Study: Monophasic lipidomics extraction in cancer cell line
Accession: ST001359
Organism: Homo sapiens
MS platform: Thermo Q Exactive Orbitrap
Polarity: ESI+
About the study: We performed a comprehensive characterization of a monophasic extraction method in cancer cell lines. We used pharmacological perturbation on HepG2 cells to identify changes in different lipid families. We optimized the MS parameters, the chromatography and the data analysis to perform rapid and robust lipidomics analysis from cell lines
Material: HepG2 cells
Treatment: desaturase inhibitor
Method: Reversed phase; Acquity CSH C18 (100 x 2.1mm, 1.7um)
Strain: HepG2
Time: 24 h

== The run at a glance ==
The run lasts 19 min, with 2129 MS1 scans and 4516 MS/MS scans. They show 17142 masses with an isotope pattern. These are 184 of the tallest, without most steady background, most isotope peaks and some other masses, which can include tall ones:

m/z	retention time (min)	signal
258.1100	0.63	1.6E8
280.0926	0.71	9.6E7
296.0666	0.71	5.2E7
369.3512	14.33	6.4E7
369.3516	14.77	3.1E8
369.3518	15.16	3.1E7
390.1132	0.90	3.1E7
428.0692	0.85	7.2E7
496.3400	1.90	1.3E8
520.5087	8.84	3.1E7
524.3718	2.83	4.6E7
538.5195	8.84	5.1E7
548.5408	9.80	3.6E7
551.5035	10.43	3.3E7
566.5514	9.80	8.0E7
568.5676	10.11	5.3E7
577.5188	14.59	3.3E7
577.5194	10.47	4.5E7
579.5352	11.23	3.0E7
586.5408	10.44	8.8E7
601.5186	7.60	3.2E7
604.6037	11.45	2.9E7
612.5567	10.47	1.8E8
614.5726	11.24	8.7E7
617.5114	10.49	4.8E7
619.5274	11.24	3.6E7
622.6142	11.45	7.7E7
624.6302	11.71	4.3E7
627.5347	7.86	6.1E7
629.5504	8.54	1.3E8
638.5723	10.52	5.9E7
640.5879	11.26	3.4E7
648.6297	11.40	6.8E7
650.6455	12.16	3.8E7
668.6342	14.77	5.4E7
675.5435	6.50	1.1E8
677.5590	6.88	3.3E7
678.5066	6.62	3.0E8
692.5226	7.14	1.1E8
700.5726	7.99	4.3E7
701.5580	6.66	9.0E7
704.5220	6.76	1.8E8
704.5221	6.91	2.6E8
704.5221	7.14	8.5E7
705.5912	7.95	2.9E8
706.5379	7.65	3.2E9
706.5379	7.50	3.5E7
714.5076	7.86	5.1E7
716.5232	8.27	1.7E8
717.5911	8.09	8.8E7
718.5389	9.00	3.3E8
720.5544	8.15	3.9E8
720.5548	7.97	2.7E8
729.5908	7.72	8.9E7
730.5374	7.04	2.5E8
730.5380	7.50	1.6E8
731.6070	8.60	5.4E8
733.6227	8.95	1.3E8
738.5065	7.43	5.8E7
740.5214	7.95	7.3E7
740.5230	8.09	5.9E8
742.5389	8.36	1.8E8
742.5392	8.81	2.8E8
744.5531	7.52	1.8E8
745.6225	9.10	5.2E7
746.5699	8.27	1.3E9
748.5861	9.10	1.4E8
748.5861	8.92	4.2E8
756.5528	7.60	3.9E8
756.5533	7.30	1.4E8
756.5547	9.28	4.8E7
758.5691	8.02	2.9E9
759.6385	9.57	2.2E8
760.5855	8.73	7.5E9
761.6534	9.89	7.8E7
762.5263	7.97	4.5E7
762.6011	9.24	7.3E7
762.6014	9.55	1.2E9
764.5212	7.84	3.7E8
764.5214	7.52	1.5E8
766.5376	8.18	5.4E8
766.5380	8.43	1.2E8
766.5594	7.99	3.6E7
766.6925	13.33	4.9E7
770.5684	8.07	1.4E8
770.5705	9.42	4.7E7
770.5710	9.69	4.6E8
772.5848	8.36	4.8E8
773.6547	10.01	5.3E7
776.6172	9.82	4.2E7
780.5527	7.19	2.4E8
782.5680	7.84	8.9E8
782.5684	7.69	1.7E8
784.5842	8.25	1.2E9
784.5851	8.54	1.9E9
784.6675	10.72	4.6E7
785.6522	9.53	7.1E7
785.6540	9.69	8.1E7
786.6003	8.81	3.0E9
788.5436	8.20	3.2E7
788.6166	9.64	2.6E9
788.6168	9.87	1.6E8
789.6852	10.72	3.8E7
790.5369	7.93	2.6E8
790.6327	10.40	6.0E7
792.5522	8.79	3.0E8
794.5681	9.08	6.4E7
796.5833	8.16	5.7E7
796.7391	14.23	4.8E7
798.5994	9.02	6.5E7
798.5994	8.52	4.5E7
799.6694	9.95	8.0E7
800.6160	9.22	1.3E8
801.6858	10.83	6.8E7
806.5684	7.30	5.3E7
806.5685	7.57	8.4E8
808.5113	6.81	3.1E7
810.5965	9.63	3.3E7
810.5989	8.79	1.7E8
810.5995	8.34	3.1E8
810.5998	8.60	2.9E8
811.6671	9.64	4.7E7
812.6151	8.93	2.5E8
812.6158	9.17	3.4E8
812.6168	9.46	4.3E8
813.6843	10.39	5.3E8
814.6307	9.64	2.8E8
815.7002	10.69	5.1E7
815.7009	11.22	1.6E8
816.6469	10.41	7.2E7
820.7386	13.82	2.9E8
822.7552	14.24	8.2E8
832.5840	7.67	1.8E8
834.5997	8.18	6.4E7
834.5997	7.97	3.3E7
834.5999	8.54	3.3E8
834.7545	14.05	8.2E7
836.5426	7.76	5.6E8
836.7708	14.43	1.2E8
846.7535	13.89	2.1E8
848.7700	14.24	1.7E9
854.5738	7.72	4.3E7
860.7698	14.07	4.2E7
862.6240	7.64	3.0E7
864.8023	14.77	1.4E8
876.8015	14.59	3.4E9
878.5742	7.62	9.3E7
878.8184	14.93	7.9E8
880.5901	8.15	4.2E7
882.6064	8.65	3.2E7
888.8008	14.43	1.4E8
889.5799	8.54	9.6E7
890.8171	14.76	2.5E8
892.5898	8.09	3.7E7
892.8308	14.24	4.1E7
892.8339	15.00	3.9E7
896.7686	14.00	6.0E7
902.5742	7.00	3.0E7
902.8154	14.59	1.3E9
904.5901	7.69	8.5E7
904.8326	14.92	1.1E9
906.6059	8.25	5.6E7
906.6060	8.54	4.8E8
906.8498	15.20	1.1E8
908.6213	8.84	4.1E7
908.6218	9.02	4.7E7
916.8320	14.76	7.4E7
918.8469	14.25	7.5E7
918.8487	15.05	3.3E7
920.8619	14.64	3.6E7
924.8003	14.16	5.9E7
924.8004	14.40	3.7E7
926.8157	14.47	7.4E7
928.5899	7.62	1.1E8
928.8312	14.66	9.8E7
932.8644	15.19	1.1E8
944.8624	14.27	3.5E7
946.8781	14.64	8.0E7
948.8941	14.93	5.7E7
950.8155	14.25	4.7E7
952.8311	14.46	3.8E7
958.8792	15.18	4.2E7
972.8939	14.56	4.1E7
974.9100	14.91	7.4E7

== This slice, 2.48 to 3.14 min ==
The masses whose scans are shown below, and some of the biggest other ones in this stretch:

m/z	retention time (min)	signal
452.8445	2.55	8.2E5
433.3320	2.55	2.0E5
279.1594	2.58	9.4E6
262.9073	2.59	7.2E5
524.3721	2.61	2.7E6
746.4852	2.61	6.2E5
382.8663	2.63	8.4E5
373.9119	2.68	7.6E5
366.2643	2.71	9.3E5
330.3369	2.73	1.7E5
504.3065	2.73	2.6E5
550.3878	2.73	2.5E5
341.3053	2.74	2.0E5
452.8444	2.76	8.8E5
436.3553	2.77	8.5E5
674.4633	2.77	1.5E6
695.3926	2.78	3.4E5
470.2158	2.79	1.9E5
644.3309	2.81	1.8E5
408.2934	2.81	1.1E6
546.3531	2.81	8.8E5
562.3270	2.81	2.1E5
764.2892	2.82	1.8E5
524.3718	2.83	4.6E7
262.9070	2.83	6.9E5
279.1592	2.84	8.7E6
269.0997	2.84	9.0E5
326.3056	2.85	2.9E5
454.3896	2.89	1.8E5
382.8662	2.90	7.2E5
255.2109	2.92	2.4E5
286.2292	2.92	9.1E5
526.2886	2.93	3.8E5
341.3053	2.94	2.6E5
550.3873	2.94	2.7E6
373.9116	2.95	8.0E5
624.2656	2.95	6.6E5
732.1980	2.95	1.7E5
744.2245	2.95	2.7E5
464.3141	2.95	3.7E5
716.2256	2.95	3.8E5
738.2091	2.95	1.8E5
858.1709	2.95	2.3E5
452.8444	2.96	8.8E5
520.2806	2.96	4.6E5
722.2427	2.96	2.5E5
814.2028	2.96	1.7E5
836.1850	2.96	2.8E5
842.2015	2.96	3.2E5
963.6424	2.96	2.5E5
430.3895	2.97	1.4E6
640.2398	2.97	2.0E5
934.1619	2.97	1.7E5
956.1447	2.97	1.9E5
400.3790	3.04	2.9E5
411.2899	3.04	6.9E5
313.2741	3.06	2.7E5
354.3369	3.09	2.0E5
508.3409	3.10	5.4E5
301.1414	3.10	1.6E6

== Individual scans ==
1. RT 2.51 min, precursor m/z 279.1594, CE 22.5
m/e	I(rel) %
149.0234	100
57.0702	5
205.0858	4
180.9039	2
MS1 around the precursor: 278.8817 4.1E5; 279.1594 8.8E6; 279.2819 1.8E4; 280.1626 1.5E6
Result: [M+H]+ of C16H22O4; a weak lead is Dibutyl phthalate, CCCCOC(=O)c1ccccc1C(=O)OCCCC or something close to it. Class: Benzene and substituted derivatives.
Peak assignments:
- 57.0702: C4H9+
- 149.0234: C8H5O3+ (C8H18O lost)
Ranked candidates for C16H22O4 [M+H]+:
- Dibutyl phthalate, CCCCOC(=O)c1ccccc1C(=O)OCCCC: 0.38
- Butyl isobutyl phthalate, CCCCOC(=O)c1ccccc1C(=O)OCC(C)C: 0.07
- Octyl hydrogen phthalate, CCCCCCCCOC(=O)c1ccccc1C(=O)O: 0.05
- not listed: 0.50

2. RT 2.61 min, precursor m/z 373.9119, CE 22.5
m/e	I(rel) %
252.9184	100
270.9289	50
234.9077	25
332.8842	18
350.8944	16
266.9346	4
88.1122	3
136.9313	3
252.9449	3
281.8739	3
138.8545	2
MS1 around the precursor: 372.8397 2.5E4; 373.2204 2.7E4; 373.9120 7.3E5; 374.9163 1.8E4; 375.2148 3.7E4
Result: Reads as inorganic or metal-containing ion.

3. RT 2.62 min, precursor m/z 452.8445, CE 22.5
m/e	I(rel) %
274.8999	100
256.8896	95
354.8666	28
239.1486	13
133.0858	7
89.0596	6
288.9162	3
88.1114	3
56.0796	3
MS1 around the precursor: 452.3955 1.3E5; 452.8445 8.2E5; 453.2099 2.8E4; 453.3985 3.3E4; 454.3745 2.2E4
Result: Reads as inorganic or metal-containing ion.

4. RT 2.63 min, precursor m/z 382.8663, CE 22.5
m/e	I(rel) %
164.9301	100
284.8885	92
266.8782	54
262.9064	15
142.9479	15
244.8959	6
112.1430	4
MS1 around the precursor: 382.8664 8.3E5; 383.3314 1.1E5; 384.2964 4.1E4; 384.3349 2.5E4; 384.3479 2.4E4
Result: Reads as inorganic or metal-containing ion.

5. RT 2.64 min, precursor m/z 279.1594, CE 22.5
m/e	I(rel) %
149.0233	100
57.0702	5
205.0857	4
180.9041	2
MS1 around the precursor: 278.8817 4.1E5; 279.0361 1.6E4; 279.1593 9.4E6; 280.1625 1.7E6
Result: [M+H]+ of C16H22O4; a weak lead is Dibutyl phthalate, CCCCOC(=O)c1ccccc1C(=O)OCCCC or something close to it. Class: Benzene and substituted derivatives.
Peak assignments:
- 57.0702: C4H9+
- 149.0233: C8H5O3+ (C8H18O lost)
Ranked candidates for C16H22O4 [M+H]+:
- Dibutyl phthalate, CCCCOC(=O)c1ccccc1C(=O)OCCCC: 0.38
- Butyl isobutyl phthalate, CCCCOC(=O)c1ccccc1C(=O)OCC(C)C: 0.09
- Octyl hydrogen phthalate, CCCCCCCCOC(=O)c1ccccc1C(=O)O: 0.06
- Diisobutyl phthalate, CC(C)COC(=O)c1ccccc1C(=O)OCC(C)C: 0.03
- not listed: 0.44

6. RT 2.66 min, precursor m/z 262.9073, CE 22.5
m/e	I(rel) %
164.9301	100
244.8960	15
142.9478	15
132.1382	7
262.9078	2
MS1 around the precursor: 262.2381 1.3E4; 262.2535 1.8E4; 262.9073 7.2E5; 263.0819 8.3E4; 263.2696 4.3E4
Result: Reads as inorganic or metal-containing ion.

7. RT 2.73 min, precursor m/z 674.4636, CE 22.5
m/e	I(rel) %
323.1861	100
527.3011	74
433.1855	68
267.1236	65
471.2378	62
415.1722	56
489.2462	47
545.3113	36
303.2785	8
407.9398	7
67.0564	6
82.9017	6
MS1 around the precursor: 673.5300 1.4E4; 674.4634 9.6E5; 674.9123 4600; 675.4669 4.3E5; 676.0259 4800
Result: [M+NH4]+ of C39H60O8; best candidate, uncertain: CC(C)(C)c1cc(CCC(=O)OCC(CO)(CO)COC(=O)CCc2cc(C(C)(C)C)c(O)c(C(C)(C)C)c2)cc(C(C)(C)C)c1O. Class: Benzene and substituted derivatives.
Peak assignments:
- 267.1236: C14H19O5+
- 323.1861: C18H27O5+
- 433.1855: C23H29O8+
- 489.2462: C27H37O8+ (C12H27N lost)
- 545.3113: C31H45O8+ (C8H19N lost)
Ranked candidates for C39H60O8 [M+NH4]+:
- CC(C)(C)c1cc(CCC(=O)OCC(CO)(CO)COC(=O)CCc2cc(C(C)(C)C)c(O)c(C(C)(C)C)c2)cc(C(C)(C)C)c1O: 0.70
- not listed: 0.30

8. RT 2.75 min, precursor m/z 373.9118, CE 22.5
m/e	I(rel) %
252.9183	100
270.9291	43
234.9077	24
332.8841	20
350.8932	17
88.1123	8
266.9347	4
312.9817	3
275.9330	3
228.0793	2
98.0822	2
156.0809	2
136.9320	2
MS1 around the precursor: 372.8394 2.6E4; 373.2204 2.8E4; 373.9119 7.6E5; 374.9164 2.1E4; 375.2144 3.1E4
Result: Reads as inorganic or metal-containing ion.

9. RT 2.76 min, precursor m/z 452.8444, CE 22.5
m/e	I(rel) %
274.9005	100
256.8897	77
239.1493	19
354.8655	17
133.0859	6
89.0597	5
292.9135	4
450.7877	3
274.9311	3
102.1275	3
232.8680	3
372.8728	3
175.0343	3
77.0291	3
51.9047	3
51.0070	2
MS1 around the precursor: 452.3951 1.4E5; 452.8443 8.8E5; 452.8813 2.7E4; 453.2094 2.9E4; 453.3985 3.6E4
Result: Reads as inorganic or metal-containing ion.

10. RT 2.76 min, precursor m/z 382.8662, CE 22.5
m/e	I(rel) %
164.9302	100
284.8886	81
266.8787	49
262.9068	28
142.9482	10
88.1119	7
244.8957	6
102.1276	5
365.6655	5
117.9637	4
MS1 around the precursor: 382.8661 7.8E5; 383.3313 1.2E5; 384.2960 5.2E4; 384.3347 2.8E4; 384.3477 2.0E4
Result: Reads as inorganic or metal-containing ion.

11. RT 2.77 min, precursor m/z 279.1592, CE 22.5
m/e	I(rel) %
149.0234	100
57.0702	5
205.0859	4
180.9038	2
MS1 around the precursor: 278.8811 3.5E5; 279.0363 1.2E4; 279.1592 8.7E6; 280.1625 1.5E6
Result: [M+H]+ of C16H22O4; a weak lead is Dibutyl phthalate, CCCCOC(=O)c1ccccc1C(=O)OCCCC or something close to it. Class: Benzene and substituted derivatives.
Peak assignments:
- 57.0702: C4H9+
- 149.0234: C8H5O3+ (C8H18O lost)
Ranked candidates for C16H22O4 [M+H]+:
- Dibutyl phthalate, CCCCOC(=O)c1ccccc1C(=O)OCCCC: 0.38
- Butyl isobutyl phthalate, CCCCOC(=O)c1ccccc1C(=O)OCC(C)C: 0.08
- Octyl hydrogen phthalate, CCCCCCCCOC(=O)c1ccccc1C(=O)O: 0.05
- not listed: 0.49

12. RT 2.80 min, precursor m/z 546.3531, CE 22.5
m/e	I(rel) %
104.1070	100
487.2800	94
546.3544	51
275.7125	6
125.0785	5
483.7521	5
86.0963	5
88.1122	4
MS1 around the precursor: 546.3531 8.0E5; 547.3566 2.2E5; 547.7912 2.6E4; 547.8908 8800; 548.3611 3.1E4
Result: Tentatively the lipid LPC 18:0 (C26H54NO7P, [M+Na]+).
Peak assignments:
- 86.0963: C5H12N+
- 88.1122: C5H14N+
- 104.1070: C5H14NO+
- 487.2800: C23H45NaO7P+ (C3H9N lost)
- 546.3544: precursor

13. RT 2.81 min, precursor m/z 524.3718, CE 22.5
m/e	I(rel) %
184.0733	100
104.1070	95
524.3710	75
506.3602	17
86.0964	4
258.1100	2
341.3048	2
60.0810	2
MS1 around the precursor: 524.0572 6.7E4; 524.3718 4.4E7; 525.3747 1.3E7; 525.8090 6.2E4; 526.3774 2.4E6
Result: Comes out with scan 12, and the two masses fit one molecule, C26H54NO7P, as [M+Na]+ there and [M+H]+ here. lysophosphatidylcholine; LPC 18:0; C26H54NO7P; [M+H]+.
Peak assignments:
- 86.0964: C5H12N+
- 104.1070: C5H14NO+
- 184.0733: C5H15NO4P+
- 506.3602: C26H53NO6P+ (H2O lost)
- 524.3710: precursor

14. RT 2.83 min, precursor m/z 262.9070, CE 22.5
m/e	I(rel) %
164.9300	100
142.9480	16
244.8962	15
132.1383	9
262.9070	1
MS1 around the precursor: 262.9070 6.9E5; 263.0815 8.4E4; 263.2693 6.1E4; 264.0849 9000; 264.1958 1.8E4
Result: Reads as inorganic or metal-containing ion.

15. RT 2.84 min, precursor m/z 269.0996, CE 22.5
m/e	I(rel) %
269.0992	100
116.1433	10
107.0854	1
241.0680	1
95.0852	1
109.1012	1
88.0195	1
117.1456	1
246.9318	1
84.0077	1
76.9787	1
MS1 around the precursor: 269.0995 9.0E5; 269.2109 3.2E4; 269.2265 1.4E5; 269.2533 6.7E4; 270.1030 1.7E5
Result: Precursor loses C2H4 to 241.0680. By mass alone: 109.1012 C8H13+, 107.0854 C8H11+, 95.0852 C7H11+, 84.0077 C3H2NO2+.

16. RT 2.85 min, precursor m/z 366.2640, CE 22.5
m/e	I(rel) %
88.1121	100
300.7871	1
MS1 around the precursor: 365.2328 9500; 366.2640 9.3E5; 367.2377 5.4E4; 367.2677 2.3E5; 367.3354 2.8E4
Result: Tentative composition C21H36NO4+.
Peak assignments:
- 88.1121: C5H14N+
Ranked candidates for C21H32O4 [M+NH4]+:
- CC(=O)C1(O)CCC2C3CCC4CC(O)CCC4(C)C3C(=O)CC21C: 0.13
- not listed: 0.87

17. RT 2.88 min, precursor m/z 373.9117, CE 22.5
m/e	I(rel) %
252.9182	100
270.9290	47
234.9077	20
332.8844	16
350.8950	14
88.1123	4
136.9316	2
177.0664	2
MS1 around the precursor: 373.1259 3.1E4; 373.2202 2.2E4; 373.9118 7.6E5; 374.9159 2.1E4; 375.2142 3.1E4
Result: Reads as inorganic or metal-containing ion.

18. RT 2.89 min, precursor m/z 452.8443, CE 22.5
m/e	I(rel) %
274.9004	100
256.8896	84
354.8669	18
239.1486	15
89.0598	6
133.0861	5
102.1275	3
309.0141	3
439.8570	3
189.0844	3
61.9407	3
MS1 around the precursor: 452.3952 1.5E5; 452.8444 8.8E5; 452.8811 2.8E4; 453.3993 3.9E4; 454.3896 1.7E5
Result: Reads as inorganic or metal-containing ion.

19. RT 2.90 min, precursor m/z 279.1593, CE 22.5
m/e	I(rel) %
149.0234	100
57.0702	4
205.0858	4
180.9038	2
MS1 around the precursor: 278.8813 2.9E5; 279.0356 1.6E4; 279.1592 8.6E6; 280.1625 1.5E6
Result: [M+H]+ of C16H22O4; a weak lead is Dibutyl phthalate, CCCCOC(=O)c1ccccc1C(=O)OCCCC or something close to it. Class: Benzene and substituted derivatives.
Peak assignments:
- 57.0702: C4H9+
- 149.0234: C8H5O3+ (C8H18O lost)
Ranked candidates for C16H22O4 [M+H]+:
- Dibutyl phthalate, CCCCOC(=O)c1ccccc1C(=O)OCCCC: 0.38
- Butyl isobutyl phthalate, CCCCOC(=O)c1ccccc1C(=O)OCC(C)C: 0.08
- Octyl hydrogen phthalate, CCCCCCCCOC(=O)c1ccccc1C(=O)O: 0.05
- not listed: 0.49

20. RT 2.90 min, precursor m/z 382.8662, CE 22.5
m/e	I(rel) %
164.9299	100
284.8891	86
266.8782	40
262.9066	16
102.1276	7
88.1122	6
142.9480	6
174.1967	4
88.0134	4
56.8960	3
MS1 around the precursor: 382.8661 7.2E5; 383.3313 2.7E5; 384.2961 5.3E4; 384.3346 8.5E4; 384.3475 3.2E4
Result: Reads as inorganic or metal-containing ion.

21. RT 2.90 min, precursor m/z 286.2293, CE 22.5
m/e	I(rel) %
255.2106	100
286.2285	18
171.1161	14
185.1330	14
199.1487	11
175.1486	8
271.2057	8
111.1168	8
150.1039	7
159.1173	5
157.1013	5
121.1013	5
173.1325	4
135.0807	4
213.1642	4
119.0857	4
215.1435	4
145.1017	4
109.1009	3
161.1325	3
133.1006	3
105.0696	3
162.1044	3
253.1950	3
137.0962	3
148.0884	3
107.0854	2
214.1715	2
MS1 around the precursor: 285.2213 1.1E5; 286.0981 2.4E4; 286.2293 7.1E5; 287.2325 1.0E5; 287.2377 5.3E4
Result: By mass alone: 111.1168 C8H15+.

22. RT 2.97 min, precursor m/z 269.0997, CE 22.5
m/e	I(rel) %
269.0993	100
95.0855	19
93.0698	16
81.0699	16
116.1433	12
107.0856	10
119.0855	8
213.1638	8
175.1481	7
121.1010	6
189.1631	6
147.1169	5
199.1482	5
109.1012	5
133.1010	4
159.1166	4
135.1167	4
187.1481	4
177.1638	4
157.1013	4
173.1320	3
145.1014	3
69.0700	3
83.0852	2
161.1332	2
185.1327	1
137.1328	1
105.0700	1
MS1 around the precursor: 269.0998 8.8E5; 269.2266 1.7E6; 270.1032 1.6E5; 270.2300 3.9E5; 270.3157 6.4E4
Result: Tentative composition C17H17OS+. The call may need more than this one scan. The spectrum may be mixed.
Peak assignments:
- 69.0700: C5H9+
- 81.0699: C6H9+ (C11H8OS lost)
- 83.0852: C6H11+ (C11H6OS lost)
- 93.0698: C7H9+ (C10H8OS lost)
- 95.0855: C7H11+ (C10H6OS lost)
- 105.0700: C8H9+ (C9H8OS lost)
- 107.0856: C8H11+ (C9H6OS lost)
- 119.0855: C9H11+ (C8H6OS lost)
- 121.1010: C9H13+ (C8H4OS lost)
- 133.1010: C10H13+ (C7H4OS lost)
- 145.1014: C11H13+ (C6H4OS lost)
- 157.1013: C12H13+ (C5H4OS lost)
- 269.0993: precursor
Ranked candidates for C17H16OS [M+H]+:
- 2,4-Diethyl-thioxanthen-9-one, CCc1cc(CC)c2sc3ccccc3c(=O)c2c1: 0.26
- not listed: 0.74

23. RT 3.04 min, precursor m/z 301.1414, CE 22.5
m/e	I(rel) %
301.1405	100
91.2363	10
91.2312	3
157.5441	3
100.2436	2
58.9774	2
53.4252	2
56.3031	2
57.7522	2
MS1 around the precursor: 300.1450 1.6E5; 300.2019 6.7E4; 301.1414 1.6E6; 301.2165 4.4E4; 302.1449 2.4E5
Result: Composition C16H22NaO4+; not identified further. This ion alone may not settle the call.

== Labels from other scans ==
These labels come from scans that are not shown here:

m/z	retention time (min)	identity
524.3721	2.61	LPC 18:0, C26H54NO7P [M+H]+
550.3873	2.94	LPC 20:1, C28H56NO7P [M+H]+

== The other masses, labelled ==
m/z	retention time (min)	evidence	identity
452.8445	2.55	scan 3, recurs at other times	probably an inorganic or metal-containing ion (perhaps background, or a peak's tail)
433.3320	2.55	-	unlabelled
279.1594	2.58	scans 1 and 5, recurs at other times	tentatively Dibutyl phthalate or an isomer, C16H22O4 [M+H]+, usually a lab contaminant (perhaps background, or a peak's tail)
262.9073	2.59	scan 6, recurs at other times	probably an inorganic or metal-containing ion (perhaps background, or a peak's tail)
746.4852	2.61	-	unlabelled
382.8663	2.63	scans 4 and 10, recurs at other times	probably an inorganic or metal-containing ion (perhaps background, or a peak's tail)
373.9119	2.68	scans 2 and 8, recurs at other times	probably an inorganic or metal-containing ion (perhaps background, or a peak's tail)
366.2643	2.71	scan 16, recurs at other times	tentatively C21H36NO4+ (perhaps background, or a peak's tail)
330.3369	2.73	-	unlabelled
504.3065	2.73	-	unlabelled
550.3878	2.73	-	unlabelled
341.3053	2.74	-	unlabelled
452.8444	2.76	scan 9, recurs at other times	probably an inorganic or metal-containing ion (perhaps background, or a peak's tail)
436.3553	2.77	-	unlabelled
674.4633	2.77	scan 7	tentatively CC(C)(C)c1cc(CCC(=O)OCC(CO)(CO)COC(=O)CCc2cc(C(C)(C)C)c(O)c(C(C)(C)C)c2)cc(C(C)(C)C)c1O, C39H60O8 [M+NH4]+, usually a lab contaminant
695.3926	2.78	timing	probably [M+K]+ of the molecule that gives 674.4633 (C39H60O8), usually a lab contaminant
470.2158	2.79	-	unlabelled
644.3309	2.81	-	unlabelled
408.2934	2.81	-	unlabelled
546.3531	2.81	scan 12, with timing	probably [M+Na]+ of the molecule that gives 524.3718 (LPC 18:0)
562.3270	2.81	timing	probably [M+K]+ of the molecule that gives 524.3718 (LPC 18:0)
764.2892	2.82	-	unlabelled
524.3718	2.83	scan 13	LPC 18:0, C26H54NO7P [M+H]+
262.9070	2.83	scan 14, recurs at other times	probably an inorganic or metal-containing ion (perhaps background, or a peak's tail)
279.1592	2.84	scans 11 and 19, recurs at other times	tentatively Dibutyl phthalate or an isomer, C16H22O4 [M+H]+, usually a lab contaminant (perhaps background, or a peak's tail)
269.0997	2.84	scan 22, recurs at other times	tentatively C17H17OS+ (the spectrum may be mixed) (perhaps background, or a peak's tail)
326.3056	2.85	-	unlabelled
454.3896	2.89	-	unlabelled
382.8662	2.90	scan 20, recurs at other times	probably an inorganic or metal-containing ion (perhaps background, or a peak's tail)
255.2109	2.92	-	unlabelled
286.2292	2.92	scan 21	unlabelled
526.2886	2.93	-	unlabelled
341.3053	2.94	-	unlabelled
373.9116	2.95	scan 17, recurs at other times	probably an inorganic or metal-containing ion (perhaps background, or a peak's tail)
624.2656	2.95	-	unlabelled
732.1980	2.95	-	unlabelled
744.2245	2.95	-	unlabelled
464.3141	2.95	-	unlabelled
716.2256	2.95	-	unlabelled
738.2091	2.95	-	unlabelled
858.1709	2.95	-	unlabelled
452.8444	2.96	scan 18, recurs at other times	probably an inorganic or metal-containing ion (perhaps background, or a peak's tail)
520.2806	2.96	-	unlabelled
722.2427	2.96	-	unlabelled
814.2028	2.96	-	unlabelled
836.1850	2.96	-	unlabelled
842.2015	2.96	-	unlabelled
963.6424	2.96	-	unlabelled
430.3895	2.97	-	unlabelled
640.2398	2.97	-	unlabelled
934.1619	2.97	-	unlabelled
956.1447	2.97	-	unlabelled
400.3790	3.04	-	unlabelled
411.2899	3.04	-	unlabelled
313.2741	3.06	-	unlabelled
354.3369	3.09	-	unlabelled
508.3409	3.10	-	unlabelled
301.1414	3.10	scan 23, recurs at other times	probably C16H22NaO4+ (perhaps background, or a peak's tail)

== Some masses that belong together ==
- At 2.77 min, 2 masses probably come from one molecule, tentatively CC(C)(C)c1cc(CCC(=O)OCC(CO)(CO)COC(=O)CCc2cc(C(C)(C)C)c(O)c(C(C)(C)C)c2)cc(C(C)(C)C)c1O (C39H60O8), usually a lab contaminant: 674.4633 [M+NH4]+ and 695.3926 [M+K]+.
- At 2.83 min, 3 masses probably come from one molecule, LPC 18:0 (C26H54NO7P): 524.3718 [M+H]+, 546.3531 [M+Na]+ and 562.3270 [M+K]+.